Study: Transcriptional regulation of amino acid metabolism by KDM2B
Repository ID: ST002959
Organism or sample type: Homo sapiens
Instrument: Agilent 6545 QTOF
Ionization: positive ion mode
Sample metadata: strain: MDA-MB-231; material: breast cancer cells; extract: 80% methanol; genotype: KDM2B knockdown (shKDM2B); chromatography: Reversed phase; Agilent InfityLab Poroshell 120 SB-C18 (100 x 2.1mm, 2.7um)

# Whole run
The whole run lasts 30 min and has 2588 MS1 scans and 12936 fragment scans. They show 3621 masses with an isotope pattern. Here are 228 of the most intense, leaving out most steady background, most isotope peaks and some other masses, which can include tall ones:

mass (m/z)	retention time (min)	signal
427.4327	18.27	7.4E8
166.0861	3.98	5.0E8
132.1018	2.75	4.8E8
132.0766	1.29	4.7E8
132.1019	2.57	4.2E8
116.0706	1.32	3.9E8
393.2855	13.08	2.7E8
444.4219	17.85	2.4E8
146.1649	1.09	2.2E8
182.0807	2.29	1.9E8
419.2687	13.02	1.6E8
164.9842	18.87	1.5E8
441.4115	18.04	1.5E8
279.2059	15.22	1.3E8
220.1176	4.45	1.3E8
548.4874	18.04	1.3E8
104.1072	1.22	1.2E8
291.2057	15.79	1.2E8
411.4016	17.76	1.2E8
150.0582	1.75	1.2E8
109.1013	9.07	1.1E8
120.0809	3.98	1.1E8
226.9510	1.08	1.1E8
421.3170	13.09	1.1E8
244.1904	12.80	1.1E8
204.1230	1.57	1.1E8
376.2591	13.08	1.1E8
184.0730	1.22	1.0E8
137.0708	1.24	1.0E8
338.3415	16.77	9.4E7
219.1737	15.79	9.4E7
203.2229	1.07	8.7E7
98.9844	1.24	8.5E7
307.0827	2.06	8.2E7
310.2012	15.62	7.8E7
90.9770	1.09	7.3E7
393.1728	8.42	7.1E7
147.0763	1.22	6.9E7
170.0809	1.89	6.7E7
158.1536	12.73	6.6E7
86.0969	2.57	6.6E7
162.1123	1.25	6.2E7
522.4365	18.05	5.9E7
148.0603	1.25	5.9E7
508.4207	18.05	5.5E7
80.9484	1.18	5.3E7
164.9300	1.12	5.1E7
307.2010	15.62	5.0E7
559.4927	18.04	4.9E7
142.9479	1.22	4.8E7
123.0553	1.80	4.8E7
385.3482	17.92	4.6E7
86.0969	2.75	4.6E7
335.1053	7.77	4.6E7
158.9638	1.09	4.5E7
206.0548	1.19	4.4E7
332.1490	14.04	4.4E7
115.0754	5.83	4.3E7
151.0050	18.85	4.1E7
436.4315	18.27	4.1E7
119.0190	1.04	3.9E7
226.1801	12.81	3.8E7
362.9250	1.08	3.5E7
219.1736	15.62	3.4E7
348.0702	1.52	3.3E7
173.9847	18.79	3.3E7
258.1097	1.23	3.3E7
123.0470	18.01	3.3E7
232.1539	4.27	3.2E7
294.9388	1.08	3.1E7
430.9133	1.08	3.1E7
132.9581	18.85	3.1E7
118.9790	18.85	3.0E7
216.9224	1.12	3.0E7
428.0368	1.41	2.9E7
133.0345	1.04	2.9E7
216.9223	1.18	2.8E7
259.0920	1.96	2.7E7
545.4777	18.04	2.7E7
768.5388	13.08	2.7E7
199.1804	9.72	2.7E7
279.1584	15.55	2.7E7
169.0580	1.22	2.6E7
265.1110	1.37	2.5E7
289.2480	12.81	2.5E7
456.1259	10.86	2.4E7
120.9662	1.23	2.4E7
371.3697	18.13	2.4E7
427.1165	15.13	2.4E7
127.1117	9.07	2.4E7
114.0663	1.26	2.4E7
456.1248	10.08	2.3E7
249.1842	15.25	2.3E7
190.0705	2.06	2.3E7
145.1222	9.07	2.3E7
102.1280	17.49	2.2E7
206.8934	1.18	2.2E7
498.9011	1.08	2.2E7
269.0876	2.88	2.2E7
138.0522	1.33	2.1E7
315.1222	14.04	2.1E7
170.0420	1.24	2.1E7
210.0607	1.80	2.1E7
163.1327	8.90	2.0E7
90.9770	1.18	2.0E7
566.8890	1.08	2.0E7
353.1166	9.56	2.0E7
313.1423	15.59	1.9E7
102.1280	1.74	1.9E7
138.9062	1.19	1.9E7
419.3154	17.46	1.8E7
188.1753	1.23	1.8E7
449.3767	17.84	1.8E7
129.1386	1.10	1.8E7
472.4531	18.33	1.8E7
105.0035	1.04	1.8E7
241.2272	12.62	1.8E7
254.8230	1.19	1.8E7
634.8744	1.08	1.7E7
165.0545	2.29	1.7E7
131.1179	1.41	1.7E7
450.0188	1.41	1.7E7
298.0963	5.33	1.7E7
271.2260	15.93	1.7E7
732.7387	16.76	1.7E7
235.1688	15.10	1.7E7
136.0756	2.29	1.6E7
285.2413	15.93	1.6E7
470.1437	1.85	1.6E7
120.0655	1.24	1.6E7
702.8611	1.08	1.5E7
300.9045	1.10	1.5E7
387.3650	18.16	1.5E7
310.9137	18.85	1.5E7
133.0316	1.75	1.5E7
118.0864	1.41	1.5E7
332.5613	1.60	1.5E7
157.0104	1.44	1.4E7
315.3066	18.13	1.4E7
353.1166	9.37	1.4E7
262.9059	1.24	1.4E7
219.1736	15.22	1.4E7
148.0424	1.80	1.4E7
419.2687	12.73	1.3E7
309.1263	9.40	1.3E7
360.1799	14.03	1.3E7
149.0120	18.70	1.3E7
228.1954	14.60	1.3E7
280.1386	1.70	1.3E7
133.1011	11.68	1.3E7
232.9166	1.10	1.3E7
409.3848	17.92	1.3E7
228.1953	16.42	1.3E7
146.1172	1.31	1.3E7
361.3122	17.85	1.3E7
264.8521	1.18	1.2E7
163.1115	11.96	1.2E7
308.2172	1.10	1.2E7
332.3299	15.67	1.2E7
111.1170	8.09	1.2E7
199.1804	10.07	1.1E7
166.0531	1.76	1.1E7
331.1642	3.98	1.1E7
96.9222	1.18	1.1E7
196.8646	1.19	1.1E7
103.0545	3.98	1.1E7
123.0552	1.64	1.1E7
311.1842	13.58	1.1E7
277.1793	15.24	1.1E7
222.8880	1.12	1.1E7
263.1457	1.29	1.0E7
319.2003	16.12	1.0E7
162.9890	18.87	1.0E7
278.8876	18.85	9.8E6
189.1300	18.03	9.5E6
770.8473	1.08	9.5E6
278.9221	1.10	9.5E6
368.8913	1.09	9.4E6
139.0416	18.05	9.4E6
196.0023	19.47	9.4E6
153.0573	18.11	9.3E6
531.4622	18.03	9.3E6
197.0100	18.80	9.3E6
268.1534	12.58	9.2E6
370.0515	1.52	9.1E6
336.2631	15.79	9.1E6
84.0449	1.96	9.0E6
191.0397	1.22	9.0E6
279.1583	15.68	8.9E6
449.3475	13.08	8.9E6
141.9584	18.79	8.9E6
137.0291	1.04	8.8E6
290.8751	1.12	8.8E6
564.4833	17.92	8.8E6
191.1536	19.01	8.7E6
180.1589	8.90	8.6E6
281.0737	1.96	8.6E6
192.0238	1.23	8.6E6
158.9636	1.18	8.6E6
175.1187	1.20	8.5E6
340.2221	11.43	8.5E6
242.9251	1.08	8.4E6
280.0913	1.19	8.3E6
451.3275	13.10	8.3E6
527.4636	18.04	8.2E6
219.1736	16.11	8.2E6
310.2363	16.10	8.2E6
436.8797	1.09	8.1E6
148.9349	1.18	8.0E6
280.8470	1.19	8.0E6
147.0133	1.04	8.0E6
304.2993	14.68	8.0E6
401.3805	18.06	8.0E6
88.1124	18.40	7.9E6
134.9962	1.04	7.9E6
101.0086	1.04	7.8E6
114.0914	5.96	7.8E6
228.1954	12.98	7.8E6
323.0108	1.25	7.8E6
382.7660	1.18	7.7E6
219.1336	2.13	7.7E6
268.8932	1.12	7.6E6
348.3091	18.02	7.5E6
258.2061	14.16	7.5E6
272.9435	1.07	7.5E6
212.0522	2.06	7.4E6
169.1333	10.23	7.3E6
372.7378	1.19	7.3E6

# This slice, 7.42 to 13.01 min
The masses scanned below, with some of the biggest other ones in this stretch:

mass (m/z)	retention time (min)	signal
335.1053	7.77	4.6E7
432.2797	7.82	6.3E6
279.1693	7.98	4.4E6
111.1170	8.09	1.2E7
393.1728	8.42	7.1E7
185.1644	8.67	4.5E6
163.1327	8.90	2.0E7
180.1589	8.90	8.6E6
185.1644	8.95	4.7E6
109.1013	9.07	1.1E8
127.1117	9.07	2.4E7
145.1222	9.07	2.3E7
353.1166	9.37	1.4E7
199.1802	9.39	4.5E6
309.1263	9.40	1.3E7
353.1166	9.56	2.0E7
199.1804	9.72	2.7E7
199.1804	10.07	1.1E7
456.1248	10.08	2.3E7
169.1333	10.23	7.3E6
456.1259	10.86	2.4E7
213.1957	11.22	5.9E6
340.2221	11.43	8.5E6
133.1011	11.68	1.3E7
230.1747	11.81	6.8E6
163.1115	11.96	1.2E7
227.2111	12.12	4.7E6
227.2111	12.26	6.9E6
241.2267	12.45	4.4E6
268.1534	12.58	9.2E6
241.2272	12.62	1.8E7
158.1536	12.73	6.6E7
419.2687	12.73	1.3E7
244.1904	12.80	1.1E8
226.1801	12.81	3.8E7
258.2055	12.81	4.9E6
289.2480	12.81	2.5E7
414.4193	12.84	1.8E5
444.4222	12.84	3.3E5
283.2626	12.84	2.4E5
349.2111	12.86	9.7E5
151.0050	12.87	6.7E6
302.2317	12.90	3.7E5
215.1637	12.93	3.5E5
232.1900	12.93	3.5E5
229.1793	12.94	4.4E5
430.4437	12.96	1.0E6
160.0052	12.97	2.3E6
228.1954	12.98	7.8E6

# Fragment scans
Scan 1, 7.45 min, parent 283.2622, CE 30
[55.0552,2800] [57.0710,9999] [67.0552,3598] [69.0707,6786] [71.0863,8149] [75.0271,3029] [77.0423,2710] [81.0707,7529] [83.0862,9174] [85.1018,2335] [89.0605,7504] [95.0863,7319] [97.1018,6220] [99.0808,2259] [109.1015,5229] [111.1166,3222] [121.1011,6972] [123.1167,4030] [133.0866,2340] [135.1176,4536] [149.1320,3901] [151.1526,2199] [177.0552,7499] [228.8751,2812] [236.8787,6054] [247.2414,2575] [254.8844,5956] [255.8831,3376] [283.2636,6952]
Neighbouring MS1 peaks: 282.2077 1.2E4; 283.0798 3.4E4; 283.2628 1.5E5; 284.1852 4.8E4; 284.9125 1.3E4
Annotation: The ion is C18H35O2+. Class: Fatty Acyls.

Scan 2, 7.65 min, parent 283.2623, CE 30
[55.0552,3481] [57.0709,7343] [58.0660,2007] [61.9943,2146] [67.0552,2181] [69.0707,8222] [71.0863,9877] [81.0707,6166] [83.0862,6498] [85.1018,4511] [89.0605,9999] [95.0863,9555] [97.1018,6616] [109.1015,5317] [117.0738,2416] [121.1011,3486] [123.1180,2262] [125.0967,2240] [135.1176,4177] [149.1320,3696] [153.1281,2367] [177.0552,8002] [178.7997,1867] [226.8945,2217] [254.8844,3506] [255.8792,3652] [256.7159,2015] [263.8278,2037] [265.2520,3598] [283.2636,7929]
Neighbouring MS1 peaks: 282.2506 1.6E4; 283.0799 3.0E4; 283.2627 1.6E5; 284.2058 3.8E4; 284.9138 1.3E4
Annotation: The ion is C18H35O2+. Class: Fatty Acyls.

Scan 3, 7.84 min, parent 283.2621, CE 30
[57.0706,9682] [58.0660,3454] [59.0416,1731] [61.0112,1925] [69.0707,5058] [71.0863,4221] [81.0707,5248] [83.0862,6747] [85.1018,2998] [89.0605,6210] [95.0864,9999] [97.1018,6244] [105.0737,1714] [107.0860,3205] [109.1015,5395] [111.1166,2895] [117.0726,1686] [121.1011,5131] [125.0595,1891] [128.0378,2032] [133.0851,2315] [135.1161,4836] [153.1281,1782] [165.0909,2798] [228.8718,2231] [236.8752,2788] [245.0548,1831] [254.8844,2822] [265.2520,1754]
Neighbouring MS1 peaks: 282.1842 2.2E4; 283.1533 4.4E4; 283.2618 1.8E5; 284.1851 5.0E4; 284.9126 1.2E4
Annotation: The ion is C18H35O2+. Class: Fatty Acyls.

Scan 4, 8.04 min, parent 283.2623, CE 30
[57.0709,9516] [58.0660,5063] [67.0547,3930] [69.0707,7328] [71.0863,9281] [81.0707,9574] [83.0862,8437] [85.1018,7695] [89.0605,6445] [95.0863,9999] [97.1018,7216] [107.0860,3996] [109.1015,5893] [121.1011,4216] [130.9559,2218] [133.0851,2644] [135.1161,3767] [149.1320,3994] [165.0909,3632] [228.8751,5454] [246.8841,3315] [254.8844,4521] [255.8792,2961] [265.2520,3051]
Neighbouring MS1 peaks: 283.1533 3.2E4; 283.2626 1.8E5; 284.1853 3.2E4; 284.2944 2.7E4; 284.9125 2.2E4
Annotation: The ion is C18H35O2+. Class: Fatty Acyls.

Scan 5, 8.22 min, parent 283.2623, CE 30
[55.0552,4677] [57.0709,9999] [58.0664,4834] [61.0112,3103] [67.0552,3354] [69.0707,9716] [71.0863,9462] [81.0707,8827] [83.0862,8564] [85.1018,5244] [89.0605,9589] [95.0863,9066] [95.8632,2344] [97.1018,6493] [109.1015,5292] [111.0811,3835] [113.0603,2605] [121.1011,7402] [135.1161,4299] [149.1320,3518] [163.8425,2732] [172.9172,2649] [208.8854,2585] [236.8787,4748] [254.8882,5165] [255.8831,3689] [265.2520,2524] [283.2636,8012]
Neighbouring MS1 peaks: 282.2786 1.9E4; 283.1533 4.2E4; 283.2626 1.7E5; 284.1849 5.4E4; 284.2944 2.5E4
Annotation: Likely formula C18H34O2 ([M+H]+, ion C18H35O2+).

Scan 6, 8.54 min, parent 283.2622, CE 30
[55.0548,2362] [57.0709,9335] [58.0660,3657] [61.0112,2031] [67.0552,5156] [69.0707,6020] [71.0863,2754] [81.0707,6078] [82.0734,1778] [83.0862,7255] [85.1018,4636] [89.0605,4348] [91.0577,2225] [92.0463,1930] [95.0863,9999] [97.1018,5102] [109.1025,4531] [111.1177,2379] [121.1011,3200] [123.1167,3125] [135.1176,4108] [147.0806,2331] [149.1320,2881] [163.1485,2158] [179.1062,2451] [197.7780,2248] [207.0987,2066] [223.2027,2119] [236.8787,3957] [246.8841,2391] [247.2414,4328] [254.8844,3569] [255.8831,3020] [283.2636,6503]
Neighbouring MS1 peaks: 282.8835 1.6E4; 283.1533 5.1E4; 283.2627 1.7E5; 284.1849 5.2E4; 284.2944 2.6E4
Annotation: The ion is C18H35O2+. Class: Fatty Acyls.

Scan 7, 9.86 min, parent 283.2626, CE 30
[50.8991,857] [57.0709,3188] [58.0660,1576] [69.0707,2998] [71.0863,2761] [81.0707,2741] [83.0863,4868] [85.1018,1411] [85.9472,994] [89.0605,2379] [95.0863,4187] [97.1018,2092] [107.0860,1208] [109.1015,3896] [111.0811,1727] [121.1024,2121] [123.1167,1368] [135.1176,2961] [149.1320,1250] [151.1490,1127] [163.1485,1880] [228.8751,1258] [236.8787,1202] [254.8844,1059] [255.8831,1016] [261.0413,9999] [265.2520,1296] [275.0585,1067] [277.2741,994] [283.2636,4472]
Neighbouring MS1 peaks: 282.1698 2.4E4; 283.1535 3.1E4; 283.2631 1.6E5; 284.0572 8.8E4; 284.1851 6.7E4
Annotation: The ion is C18H35O2+.

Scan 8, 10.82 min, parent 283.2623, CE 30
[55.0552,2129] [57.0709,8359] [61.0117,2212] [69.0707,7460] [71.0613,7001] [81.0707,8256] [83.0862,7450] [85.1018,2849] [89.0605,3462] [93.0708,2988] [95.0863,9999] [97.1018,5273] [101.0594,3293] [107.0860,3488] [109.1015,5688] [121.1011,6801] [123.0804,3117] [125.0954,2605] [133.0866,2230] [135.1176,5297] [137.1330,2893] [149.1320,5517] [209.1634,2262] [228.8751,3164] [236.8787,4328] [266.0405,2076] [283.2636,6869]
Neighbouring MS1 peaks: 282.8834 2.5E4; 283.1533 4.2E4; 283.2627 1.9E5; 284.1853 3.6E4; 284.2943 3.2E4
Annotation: Likely formula C18H34O2 ([M+H]+, ion C18H35O2+).

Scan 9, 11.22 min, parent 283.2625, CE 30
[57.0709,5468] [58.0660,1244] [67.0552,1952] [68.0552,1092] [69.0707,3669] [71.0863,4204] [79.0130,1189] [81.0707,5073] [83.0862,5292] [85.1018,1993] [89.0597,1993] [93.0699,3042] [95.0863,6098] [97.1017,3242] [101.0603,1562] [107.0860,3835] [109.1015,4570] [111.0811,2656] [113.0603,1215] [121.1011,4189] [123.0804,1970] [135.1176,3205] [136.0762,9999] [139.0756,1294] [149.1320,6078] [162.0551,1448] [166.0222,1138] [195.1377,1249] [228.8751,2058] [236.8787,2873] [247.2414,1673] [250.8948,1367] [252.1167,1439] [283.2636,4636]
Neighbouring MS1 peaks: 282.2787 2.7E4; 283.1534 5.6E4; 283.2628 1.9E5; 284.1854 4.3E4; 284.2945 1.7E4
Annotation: Likely formula C18H34O2 ([M+H]+, ion C18H35O2+).

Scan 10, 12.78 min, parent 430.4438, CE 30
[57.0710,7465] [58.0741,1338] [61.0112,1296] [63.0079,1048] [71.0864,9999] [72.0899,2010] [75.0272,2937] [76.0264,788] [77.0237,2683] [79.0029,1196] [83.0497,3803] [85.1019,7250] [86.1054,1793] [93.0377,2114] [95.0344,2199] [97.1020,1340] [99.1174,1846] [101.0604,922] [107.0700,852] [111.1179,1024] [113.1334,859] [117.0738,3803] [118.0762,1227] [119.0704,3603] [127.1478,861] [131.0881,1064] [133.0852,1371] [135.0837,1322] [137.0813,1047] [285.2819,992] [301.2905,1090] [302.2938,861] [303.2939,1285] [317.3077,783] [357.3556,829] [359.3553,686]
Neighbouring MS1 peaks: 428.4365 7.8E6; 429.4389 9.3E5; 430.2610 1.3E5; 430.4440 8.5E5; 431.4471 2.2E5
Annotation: Fragments with one fitting formula: 119.0704 C5H11O3+, 85.1019 C6H13+, 83.0497 C5H7O+, 77.0237 C2H5O3+, 71.0864 C5H11+.

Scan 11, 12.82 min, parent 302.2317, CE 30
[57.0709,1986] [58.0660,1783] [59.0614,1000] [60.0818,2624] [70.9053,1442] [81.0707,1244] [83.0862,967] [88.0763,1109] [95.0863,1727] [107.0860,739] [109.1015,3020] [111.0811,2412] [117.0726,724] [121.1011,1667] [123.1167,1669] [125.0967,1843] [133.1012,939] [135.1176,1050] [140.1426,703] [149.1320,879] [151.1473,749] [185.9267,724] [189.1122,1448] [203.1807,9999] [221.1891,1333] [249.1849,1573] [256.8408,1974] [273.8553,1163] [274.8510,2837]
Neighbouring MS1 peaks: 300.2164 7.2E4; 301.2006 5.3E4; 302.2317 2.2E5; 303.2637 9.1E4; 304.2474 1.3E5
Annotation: The ion is C16H32NO4+.

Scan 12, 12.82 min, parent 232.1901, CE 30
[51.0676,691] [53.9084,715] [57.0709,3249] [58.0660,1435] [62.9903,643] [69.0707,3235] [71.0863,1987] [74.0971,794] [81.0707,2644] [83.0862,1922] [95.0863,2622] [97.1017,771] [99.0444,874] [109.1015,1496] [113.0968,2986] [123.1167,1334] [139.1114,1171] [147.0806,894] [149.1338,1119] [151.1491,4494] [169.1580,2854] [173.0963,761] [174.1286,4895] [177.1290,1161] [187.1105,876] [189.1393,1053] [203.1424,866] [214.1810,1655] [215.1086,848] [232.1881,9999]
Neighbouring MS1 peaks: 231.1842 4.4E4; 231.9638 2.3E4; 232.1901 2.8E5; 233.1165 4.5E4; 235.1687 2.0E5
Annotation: Mass differences fit H2O to 214.1810. Fragments with one fitting formula: 113.0968 C7H13O+, 83.0862 C6H11+, 71.0863 C5H11+, 69.0707 C5H9+, 58.0660 C3H8N+.

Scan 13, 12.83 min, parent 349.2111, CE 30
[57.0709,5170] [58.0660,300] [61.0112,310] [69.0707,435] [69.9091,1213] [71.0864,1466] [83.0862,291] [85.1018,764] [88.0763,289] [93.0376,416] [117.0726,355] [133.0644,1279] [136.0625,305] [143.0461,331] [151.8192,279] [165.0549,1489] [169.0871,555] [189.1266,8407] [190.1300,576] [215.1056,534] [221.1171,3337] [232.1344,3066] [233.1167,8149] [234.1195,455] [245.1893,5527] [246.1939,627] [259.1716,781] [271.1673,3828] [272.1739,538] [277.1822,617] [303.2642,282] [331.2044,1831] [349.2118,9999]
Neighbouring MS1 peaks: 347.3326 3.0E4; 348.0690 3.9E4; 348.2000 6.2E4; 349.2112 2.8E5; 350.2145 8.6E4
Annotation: Fragments with one fitting formula: 169.0871 C9H13O3+, 85.1018 C6H13+, 71.0864 C5H11+, 69.0707 C5H9+.

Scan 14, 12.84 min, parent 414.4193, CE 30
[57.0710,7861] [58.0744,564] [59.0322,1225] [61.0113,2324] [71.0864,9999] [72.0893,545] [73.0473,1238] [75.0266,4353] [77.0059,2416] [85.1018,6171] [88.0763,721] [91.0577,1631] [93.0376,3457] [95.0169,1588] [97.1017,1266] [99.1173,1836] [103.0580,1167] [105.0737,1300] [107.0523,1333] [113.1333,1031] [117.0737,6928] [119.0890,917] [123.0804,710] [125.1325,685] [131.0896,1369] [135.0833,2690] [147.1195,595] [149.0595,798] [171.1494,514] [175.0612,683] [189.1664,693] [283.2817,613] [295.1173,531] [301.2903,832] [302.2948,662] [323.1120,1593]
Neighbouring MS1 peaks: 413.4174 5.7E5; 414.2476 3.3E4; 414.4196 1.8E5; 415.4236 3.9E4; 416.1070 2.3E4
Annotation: Fragments with one fitting formula: 113.1333 C8H17+, 99.1173 C7H15+, 97.1017 C7H13+, 85.1018 C6H13+, 71.0864 C5H11+.

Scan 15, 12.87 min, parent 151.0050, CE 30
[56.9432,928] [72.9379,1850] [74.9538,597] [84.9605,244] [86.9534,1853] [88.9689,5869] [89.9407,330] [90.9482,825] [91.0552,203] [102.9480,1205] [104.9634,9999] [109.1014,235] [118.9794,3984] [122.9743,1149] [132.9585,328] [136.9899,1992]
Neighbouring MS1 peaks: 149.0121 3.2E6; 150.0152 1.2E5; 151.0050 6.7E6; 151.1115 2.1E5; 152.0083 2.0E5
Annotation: Likely inorganic or metal-containing ion.

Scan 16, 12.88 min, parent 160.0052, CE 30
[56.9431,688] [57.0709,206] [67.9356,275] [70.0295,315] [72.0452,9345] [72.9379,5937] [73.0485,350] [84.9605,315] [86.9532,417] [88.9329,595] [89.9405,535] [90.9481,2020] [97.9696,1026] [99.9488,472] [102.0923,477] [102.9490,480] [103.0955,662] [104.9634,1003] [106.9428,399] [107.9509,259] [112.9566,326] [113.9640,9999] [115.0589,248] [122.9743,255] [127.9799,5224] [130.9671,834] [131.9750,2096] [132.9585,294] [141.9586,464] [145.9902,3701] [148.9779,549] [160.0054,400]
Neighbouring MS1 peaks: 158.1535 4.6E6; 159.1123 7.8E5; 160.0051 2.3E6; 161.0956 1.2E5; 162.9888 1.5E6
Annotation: Likely inorganic or metal-containing ion.

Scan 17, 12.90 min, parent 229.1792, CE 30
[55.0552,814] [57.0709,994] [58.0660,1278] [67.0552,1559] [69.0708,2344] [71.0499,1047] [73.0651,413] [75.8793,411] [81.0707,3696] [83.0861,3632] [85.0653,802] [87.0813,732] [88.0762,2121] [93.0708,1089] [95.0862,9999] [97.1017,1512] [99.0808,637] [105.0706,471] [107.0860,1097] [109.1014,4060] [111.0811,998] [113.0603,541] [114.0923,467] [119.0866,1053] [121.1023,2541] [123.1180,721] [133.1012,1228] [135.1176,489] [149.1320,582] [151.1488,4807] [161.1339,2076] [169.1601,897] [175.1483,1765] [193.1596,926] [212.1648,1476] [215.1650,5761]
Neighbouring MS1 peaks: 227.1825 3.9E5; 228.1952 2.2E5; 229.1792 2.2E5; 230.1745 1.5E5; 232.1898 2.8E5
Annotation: Likely formula C13H24O3 ([M+H]+, ion C13H25O3+). Class: Fatty Acyls.

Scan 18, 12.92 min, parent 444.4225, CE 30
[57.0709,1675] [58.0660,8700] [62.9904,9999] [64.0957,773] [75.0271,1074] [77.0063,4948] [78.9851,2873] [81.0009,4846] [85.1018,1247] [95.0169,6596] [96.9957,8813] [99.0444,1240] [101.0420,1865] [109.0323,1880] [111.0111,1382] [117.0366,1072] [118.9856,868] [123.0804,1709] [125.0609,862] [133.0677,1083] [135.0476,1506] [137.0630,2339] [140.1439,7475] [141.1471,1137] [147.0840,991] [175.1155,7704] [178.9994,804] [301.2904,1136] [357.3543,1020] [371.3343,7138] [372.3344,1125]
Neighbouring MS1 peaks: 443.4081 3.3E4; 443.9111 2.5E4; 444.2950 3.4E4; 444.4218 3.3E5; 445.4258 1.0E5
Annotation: Fragments with one fitting formula: 140.1439 C9H18N+, 99.0444 C5H7O2+, 85.1018 C6H13+, 58.0660 C3H8N+.

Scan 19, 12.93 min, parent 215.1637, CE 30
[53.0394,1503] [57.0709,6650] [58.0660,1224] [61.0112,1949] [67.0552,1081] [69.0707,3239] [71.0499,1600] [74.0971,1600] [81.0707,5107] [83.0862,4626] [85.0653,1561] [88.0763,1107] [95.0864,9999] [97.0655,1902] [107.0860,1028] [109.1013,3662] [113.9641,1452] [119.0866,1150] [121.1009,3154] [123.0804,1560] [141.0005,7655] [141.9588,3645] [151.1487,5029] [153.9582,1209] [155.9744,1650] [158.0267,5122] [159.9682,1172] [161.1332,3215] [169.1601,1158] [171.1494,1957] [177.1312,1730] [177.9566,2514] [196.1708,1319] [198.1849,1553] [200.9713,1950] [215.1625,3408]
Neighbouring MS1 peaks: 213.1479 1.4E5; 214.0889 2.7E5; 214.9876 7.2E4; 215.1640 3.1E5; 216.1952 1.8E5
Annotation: Likely formula C12H22O3 ([M+H]+, ion C12H23O3+).

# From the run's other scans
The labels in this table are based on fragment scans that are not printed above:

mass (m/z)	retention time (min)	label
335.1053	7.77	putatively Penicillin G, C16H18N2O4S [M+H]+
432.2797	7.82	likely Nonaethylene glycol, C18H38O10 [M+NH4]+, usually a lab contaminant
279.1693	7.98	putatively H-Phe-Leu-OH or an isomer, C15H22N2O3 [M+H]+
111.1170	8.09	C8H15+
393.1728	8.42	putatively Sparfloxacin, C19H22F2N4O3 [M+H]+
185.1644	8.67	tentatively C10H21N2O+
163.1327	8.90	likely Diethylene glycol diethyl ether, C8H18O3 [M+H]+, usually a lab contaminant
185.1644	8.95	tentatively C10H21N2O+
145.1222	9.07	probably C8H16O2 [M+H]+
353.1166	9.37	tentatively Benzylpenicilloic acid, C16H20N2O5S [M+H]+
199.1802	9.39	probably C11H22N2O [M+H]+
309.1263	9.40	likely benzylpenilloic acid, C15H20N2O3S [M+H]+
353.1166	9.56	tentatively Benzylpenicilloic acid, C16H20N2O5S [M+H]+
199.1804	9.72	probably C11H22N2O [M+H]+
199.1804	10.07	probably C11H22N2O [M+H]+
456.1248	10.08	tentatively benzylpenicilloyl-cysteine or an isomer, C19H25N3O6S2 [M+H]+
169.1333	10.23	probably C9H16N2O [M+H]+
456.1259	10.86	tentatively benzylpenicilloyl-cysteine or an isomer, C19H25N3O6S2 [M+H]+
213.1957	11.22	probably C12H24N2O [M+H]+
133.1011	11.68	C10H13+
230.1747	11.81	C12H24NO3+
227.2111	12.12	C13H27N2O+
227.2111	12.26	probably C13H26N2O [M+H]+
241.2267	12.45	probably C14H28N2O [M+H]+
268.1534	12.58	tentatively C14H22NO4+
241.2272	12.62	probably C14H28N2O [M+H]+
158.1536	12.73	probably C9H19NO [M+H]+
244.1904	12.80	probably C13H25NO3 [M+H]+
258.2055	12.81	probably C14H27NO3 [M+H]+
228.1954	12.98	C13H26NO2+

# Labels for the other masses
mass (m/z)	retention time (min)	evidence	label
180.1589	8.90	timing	probably [M+NH4]+ of the molecule that gives 163.1327 (likely Diethylene glycol diethyl ether), usually a lab contaminant
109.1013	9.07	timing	probably [M+H-2H2O]+ of the molecule that gives 145.1222 (C8H16O2)
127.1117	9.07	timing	probably [M+H-H2O]+ of the molecule that gives 145.1222 (C8H16O2)
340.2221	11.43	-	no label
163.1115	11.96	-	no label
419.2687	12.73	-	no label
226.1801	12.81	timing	probably [M+H-H2O]+ of the molecule that gives 244.1904 (C13H25NO3)
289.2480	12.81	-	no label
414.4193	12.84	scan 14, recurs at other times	no label (perhaps background, or a peak's tail)
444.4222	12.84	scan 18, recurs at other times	no label (perhaps background, or a peak's tail)
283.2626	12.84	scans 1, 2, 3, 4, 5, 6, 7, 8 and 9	probably C18H34O2 [M+H]+
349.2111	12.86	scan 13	no label
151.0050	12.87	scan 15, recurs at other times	probably an inorganic or metal-containing ion (perhaps background, or a peak's tail)
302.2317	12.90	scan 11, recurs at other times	C16H32NO4+ (perhaps background, or a peak's tail)
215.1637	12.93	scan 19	probably C12H22O3 [M+H]+
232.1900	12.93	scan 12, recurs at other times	no label (perhaps background, or a peak's tail)
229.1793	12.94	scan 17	probably C13H24O3 [M+H]+
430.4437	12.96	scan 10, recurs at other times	no label (perhaps background, or a peak's tail)
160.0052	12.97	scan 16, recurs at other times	probably an inorganic or metal-containing ion (perhaps background, or a peak's tail)

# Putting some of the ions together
- At 8.90 min, 2 masses probably come from one molecule, likely Diethylene glycol diethyl ether (C8H18O3), usually a lab contaminant: 163.1327 [M+H]+ and 180.1589 [M+NH4]+.
- At 9.07 min, 3 masses probably come from one molecule, C8H16O2: 145.1222 [M+H]+, 127.1117 [M+H-H2O]+ and 109.1013 [M+H-2H2O]+.
- At 12.80 min, 2 masses probably come from one molecule, C13H25NO3: 244.1904 [M+H]+ and 226.1801 [M+H-H2O]+.